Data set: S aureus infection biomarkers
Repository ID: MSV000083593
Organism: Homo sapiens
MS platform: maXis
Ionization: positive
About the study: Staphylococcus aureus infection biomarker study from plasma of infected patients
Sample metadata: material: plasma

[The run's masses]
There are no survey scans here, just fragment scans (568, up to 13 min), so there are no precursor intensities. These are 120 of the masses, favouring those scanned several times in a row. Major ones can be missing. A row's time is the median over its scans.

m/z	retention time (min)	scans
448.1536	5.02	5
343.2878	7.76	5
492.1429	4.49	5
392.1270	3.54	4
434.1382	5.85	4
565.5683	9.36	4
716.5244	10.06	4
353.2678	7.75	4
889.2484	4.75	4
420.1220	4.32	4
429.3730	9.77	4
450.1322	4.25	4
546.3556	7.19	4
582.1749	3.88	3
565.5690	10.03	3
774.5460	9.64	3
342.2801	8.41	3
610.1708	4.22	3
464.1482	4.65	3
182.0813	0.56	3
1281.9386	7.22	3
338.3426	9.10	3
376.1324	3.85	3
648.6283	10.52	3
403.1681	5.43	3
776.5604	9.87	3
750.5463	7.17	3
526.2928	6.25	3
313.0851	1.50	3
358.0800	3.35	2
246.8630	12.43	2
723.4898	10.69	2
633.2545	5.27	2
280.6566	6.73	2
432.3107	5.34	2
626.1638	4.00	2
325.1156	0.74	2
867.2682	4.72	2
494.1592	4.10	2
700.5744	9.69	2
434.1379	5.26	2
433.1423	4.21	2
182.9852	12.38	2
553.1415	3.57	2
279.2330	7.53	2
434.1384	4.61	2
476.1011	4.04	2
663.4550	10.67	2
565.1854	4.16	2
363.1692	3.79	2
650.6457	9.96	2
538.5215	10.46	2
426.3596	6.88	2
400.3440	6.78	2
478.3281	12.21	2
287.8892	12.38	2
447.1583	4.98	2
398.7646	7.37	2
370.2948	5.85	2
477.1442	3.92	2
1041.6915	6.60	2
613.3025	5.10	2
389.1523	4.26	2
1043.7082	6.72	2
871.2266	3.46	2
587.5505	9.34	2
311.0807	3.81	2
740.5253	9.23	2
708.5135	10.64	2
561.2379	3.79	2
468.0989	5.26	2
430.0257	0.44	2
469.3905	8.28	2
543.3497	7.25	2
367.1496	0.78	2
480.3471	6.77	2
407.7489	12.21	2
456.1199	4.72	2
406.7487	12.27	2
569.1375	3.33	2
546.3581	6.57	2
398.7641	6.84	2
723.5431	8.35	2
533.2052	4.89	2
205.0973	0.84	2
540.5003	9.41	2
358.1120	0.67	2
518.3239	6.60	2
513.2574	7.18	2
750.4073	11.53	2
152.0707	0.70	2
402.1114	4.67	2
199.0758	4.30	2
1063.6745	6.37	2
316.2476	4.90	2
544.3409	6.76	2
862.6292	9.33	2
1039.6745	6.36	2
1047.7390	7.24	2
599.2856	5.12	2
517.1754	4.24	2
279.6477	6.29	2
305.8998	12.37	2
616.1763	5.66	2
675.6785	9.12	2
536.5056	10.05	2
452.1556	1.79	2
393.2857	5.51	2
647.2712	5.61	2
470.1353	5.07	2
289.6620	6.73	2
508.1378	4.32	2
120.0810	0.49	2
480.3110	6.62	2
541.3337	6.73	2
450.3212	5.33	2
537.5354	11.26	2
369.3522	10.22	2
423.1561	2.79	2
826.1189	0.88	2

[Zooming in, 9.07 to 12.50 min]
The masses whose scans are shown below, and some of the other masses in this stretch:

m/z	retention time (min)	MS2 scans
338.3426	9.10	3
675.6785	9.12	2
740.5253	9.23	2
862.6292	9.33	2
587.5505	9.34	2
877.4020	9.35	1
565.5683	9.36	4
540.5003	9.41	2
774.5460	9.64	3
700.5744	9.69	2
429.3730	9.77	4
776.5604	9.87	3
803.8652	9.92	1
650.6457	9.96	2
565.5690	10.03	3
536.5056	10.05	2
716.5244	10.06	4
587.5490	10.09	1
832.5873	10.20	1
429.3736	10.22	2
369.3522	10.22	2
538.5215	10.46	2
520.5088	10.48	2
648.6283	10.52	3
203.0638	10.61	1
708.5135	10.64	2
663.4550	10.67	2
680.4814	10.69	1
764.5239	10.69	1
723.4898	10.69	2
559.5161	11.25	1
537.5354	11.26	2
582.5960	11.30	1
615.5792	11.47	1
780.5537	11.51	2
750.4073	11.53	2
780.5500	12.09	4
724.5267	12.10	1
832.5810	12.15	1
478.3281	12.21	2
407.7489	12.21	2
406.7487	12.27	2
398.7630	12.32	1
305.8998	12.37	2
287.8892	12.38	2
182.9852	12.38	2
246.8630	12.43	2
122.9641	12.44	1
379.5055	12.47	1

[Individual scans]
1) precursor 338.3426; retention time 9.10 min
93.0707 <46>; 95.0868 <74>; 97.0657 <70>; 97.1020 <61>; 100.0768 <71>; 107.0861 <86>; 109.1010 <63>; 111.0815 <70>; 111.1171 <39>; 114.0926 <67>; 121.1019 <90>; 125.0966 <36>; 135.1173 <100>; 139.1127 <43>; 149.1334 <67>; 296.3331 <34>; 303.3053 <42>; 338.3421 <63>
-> Tentative: FA 22:1 amide (C22H43NO, [M+H]+).
Peaks:
- 95.0868 = C7H11+
- 97.1020 = C7H13+
- 100.0768 = C5H10NO+
- 107.0861 = C8H11+
- 109.1010 = C8H13+
- 111.1171 = C8H15+
- 114.0926 = C6H12NO+
- 121.1019 = C9H13+
- 125.0966 = C8H13O+
- 135.1173 = C10H15+
- 139.1127 = C9H15O+ (loss of C13H29N)
- 149.1334 = C11H17+
- 296.3331 = C20H42N+ (loss of C2H2O)
- 303.3053 = C22H39+ (loss of H2O + NH3)
- 338.3421 = C22H44NO+ precursor

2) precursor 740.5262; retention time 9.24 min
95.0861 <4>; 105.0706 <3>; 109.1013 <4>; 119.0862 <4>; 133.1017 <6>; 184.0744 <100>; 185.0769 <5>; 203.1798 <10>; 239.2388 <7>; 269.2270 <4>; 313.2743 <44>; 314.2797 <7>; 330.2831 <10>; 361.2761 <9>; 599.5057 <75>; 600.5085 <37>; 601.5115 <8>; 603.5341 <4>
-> The ion is C41H75NO8P+. Estimated probability 1.00.
Peaks:
- 133.1017 = C10H13+
- 184.0744 = C5H15NO4P+
- 203.1798 = C15H23+
- 239.2388 = C16H31O+
- 269.2270 = C20H29+
- 313.2743 = C19H37O3+
- 330.2831 = C22H36NO+
- 361.2761 = C23H37O3+
- 599.5057 = C39H67O4+ (loss of C2H8NO4P)

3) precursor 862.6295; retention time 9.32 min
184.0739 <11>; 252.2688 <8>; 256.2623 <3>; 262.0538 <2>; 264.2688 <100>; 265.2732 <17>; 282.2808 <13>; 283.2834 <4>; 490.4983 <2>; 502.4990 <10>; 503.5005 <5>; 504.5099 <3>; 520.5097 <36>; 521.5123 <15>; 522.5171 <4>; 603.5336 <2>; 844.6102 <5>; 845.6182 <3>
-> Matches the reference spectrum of Hex2Cer 18:1;O2/16:0: C46H87NO13, ion [M+H]+.
Peaks:
- 252.2688 = C17H34N+
- 256.2623 = C16H34NO+
- 264.2688 = C18H34N+
- 282.2808 = C18H36NO+
- 490.4983 = C33H64NO+
- 502.4990 = C34H64NO+
- 520.5097 = C34H66NO2+

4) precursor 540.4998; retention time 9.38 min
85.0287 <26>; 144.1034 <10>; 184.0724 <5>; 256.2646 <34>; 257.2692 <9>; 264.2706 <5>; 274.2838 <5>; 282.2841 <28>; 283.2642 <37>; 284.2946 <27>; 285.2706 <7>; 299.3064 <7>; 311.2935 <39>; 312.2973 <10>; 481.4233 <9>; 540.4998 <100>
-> Fragments are those of a acylcarnitine. Mass fits CAR 26:0, C33H65NO4, as [M+H]+.
Peaks:
- 85.0287 = C4H5O2+
- 144.1034 = C7H14NO2+
- 256.2646 = C16H34NO+
- 264.2706 = C18H34N+
- 283.2642 = C18H35O2+
- 284.2946 = C18H38NO+
- 311.2935 = C20H39O2+
- 481.4233 = C30H57O4+ (loss of C3H9N)
- 540.4998 = C33H66NO4+ precursor

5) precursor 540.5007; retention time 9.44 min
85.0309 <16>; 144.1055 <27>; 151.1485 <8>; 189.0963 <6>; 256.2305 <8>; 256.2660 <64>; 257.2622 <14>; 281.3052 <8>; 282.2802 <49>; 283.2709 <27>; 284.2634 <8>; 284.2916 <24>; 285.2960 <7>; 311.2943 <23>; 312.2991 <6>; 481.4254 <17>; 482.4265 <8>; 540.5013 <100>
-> Ion formula probably C33H66NO4+. Estimated probability 0.59.
Peaks:
- 151.1485 = C11H19+
- 256.2660 = C16H34NO+
- 282.2802 = C18H36NO+
- 311.2943 = C20H39O2+
- 481.4254 = C30H57O4+ (loss of C3H9N)
- 540.5013 = C33H66NO4+ precursor

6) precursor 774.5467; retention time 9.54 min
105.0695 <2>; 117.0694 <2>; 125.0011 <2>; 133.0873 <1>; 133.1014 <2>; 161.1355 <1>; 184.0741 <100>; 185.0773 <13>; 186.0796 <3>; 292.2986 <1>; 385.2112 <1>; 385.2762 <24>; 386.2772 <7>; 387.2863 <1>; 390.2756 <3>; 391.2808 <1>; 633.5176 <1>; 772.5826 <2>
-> The ion is C45H77NO7P+. Estimated probability 0.99. Class: Glycerophospholipids.
Peaks:
- 184.0741 = C5H15NO4P+

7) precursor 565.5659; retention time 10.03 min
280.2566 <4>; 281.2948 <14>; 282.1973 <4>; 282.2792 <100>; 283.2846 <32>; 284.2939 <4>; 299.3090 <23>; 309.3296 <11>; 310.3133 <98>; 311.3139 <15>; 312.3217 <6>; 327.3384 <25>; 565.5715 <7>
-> [M+H]+ of C36H72N2O2; probably N-[2-(hexadecanoylamino)ethyl]octadecanamide, CCCCCCCCCCCCCCCCCC(=O)NCCNC(=O)CCCCCCCCCCCCCCC or a near isomer. Estimated probability 0.73.
Peaks:
- 281.2948 = C18H37N2+
- 282.2792 = C18H36NO+
- 284.2939 = C18H38NO+
- 299.3090 = C18H39N2O+
- 309.3296 = C20H41N2+
- 310.3133 = C20H40NO+
- 327.3384 = C20H43N2O+
- 565.5715 = C36H73N2O2+ precursor

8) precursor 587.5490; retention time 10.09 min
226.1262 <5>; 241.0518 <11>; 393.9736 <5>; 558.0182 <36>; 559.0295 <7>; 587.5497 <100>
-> Appears at about the same time as scan 7, and the two masses fit one molecule, C36H72N2O2, as [M+H]+ there and [M+Na]+ here. The ion is then C36H72N2NaO2+.

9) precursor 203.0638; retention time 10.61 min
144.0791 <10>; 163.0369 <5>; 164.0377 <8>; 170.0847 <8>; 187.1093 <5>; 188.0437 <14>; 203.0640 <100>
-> Ion formula probably C11H11N2S+. The call may need more than this one scan.

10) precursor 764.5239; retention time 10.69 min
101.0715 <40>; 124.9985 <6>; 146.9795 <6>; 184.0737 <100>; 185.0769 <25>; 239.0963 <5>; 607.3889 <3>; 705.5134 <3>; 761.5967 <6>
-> Ion formula probably C43H75NO8P+.
Peaks:
- 184.0737 = C5H15NO4P+

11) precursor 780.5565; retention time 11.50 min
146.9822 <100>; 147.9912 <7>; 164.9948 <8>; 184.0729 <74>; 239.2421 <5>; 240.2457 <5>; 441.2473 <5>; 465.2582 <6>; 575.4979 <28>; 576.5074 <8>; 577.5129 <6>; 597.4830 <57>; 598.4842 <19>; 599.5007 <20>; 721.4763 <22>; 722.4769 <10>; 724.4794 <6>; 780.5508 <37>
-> A weak lead: PC 34:2, C42H80NO8P, [M+Na]+. Estimated probability 0.60.
Peaks:
- 146.9822 = C2H5NaO4P+
- 721.4763 = C39H71NaO8P+ (loss of C3H9N)
- 780.5508 = C42H80NNaO8P+ precursor

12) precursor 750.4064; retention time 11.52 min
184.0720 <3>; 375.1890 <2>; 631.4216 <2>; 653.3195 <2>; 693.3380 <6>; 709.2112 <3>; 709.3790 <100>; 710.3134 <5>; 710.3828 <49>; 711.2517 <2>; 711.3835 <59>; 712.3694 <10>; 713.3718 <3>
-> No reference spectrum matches. Tentative formulas, best first: C39H60NO13+, score 0.12.

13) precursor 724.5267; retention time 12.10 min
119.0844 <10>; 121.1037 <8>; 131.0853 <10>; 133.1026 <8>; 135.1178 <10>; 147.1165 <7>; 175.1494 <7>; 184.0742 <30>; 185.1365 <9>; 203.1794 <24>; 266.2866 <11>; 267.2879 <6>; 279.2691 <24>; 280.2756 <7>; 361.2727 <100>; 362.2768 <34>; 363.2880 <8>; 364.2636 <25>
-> C41H75NO7P+; most likely C41H74NO7P as [M+H]+. No structure assigned. A better scan would help confirm this. Estimated probability 0.91.
Peaks:
- 119.0844 = C9H11+
- 131.0853 = C10H11+
- 133.1026 = C10H13+
- 135.1178 = C10H15+
- 147.1165 = C11H15+
- 175.1494 = C13H19+
- 184.0742 = C5H15NO4P+
- 203.1794 = C15H23+
- 266.2866 = C18H36N+
- 279.2691 = C19H35O+
- 361.2727 = C23H37O3+
- 363.2880 = C23H39O3+

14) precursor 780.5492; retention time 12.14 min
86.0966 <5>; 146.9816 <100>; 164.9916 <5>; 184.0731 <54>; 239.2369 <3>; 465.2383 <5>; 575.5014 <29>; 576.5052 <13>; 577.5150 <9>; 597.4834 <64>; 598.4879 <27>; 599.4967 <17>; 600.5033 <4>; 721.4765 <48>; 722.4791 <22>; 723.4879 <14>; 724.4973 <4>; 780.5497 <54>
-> A weak lead: PC 34:2, C42H80NO8P, [M+Na]+. A better scan would help confirm this. Estimated probability 0.55.
Peaks:
- 86.0966 = C5H12N+
- 146.9816 = C2H5NaO4P+
- 164.9916 = C2H7NaO5P+
- 465.2383 = C23H39NaO6P+
- 721.4765 = C39H71NaO8P+ (loss of C3H9N)
- 724.4973 = C38H72NNaO8P+ (loss of C4H8)
- 780.5497 = C42H80NNaO8P+ precursor

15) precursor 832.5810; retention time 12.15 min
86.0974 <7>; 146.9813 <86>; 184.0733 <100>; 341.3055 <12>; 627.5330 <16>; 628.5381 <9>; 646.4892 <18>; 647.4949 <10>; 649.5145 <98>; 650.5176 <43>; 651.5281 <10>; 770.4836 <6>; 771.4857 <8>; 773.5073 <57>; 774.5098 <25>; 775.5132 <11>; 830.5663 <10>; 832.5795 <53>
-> Ion formula probably C46H84NNaO8P+. Estimated probability 0.61.
Peaks:
- 86.0974 = C5H12N+
- 146.9813 = C2H5NaO4P+
- 341.3055 = C21H41O3+
- 628.5381 = C35H76NNaO4P+
- 773.5073 = C43H75NaO8P+ (loss of C3H9N)
- 832.5795 = C46H84NNaO8P+ precursor

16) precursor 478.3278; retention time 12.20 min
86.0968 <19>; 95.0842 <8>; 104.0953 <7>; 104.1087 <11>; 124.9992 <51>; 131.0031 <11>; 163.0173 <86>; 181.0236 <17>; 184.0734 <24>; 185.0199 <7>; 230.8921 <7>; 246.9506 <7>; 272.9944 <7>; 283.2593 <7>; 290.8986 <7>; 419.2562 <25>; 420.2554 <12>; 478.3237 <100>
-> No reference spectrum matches. No confident formula. Losses from the precursor: C3H9N to 419.2562. Low-mass fragments fit 104.1087 C5H14NO+, 86.0968 C5H12N+.

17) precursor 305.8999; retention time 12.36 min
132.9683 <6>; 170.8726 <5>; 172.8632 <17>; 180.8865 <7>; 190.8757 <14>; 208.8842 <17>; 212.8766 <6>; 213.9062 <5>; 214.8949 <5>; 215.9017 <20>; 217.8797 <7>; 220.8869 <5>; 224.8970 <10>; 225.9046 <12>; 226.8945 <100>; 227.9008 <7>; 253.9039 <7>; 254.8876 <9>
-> Likely inorganic or metal-containing ion. Estimated probability 0.80.

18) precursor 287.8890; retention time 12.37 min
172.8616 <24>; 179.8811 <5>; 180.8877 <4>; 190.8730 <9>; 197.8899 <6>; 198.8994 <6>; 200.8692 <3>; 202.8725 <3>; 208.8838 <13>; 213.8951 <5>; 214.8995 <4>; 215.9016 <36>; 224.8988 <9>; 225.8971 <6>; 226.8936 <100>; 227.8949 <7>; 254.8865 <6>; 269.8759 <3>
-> Likely inorganic or metal-containing ion. Estimated probability 0.80.

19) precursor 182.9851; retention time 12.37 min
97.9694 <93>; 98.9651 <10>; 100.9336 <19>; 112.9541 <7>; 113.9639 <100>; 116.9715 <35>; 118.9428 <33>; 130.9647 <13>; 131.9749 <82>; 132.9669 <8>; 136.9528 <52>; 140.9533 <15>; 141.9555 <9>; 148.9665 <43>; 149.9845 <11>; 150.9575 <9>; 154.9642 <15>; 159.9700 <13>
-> Likely inorganic or metal-containing ion. Estimated probability 0.80.

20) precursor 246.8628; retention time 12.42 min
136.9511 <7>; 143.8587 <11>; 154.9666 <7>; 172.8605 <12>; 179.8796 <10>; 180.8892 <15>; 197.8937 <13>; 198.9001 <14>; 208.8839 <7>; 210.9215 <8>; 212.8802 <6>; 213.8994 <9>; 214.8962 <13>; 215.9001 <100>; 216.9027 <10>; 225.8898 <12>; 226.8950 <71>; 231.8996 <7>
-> Likely inorganic or metal-containing ion. Estimated probability 0.80.

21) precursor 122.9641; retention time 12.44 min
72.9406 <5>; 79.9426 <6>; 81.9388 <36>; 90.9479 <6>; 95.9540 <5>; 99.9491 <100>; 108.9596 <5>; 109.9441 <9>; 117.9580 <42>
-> Likely inorganic or metal-containing ion. Estimated probability 0.80.

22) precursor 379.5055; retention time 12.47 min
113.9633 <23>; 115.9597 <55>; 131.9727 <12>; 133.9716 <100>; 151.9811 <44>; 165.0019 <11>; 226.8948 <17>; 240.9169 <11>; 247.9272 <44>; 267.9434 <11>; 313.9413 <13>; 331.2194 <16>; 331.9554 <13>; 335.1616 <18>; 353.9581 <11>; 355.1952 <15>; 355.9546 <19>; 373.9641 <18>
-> Likely inorganic or metal-containing ion. A better scan would help confirm this. Estimated probability 0.78.

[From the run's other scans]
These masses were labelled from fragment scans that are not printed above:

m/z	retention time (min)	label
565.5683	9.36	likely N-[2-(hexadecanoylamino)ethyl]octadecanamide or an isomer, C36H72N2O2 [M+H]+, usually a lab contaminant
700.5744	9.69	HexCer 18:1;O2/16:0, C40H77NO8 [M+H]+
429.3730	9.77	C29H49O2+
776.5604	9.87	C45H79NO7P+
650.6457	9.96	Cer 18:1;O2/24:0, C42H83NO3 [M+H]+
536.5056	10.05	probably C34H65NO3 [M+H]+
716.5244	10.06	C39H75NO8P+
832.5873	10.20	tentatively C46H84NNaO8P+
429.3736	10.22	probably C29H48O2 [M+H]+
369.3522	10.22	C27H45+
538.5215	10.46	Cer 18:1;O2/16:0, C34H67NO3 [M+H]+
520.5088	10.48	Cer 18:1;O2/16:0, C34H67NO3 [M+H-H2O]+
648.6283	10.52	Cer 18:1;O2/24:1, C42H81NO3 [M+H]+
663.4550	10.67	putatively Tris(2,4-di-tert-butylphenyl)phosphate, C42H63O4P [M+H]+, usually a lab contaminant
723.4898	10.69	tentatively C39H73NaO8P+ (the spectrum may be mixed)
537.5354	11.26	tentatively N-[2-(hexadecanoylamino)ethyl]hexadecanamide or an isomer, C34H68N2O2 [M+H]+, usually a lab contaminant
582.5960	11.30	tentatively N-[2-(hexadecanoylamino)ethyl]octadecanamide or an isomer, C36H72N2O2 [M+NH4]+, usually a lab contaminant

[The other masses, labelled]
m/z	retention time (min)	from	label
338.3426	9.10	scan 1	tentatively FA 22:1 amide or an isomer, C22H43NO [M+H]+, usually a lab contaminant
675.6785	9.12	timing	probably [2M+H]+ of the molecule that gives 338.3426 (tentatively FA 22:1 amide or an isomer), usually a lab contaminant
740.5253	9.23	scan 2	C41H75NO8P+
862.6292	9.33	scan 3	putatively Hex2Cer 18:1;O2/16:0, C46H87NO13 [M+H]+
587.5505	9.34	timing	probably [M+Na]+ of the molecule that gives 565.5683 (likely N-[2-(hexadecanoylamino)ethyl]octadecanamide or an isomer), usually a lab contaminant
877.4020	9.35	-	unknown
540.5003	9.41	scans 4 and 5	CAR 26:0, C33H65NO4 [M+H]+
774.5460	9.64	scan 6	C45H77NO7P+
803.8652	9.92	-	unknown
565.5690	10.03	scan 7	likely N-[2-(hexadecanoylamino)ethyl]octadecanamide or an isomer, C36H72N2O2 [M+H]+, usually a lab contaminant
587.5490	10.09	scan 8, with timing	probably [M+Na]+ of the molecule that gives 565.5690 (likely N-[2-(hexadecanoylamino)ethyl]octadecanamide or an isomer), usually a lab contaminant
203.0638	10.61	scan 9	tentatively C11H11N2S+
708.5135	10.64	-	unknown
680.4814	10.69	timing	probably [M+NH4]+ of the molecule that gives 663.4550 (putatively Tris(2,4-di-tert-butylphenyl)phosphate), usually a lab contaminant
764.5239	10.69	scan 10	tentatively C43H75NO8P+
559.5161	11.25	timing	probably [M+Na]+ of the molecule that gives 537.5354 (tentatively N-[2-(hexadecanoylamino)ethyl]hexadecanamide or an isomer), usually a lab contaminant
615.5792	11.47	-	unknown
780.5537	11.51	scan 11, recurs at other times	tentatively PC 34:2, C42H80NO8P [M+Na]+ (perhaps background, or a peak's tail)
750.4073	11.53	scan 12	unknown
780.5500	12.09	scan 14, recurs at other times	tentatively PC 34:2, C42H80NO8P [M+Na]+ (perhaps background, or a peak's tail)
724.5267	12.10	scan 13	probably C41H74NO7P [M+H]+
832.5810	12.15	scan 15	tentatively C46H84NNaO8P+
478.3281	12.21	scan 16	unknown
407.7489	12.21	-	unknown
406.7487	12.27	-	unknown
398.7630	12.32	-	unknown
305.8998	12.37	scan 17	probably an inorganic or metal-containing ion
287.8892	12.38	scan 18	probably an inorganic or metal-containing ion
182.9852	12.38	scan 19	probably an inorganic or metal-containing ion
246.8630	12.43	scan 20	probably an inorganic or metal-containing ion
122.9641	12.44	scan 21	probably an inorganic or metal-containing ion
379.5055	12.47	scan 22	probably an inorganic or metal-containing ion

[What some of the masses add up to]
- At 9.10 min, 2 masses probably come from one molecule, tentatively FA 22:1 amide or an isomer (C22H43NO), usually a lab contaminant: 338.3426 [M+H]+ and 675.6785 [2M+H]+.
- At 9.36 min, 2 masses probably come from one molecule, likely N-[2-(hexadecanoylamino)ethyl]octadecanamide or an isomer (C36H72N2O2), usually a lab contaminant: 565.5683 [M+H]+ and 587.5505 [M+Na]+.
- At 10.03 min, 2 masses probably come from one molecule, likely N-[2-(hexadecanoylamino)ethyl]octadecanamide or an isomer (C36H72N2O2), usually a lab contaminant: 565.5690 [M+H]+ and 587.5490 [M+Na]+.
- At 10.67 min, 2 masses probably come from one molecule, putatively Tris(2,4-di-tert-butylphenyl)phosphate (C42H63O4P), usually a lab contaminant: 663.4550 [M+H]+ and 680.4814 [M+NH4]+.
- At 11.26 min, 2 masses probably come from one molecule, tentatively N-[2-(hexadecanoylamino)ethyl]hexadecanamide or an isomer (C34H68N2O2), usually a lab contaminant: 537.5354 [M+H]+ and 559.5161 [M+Na]+.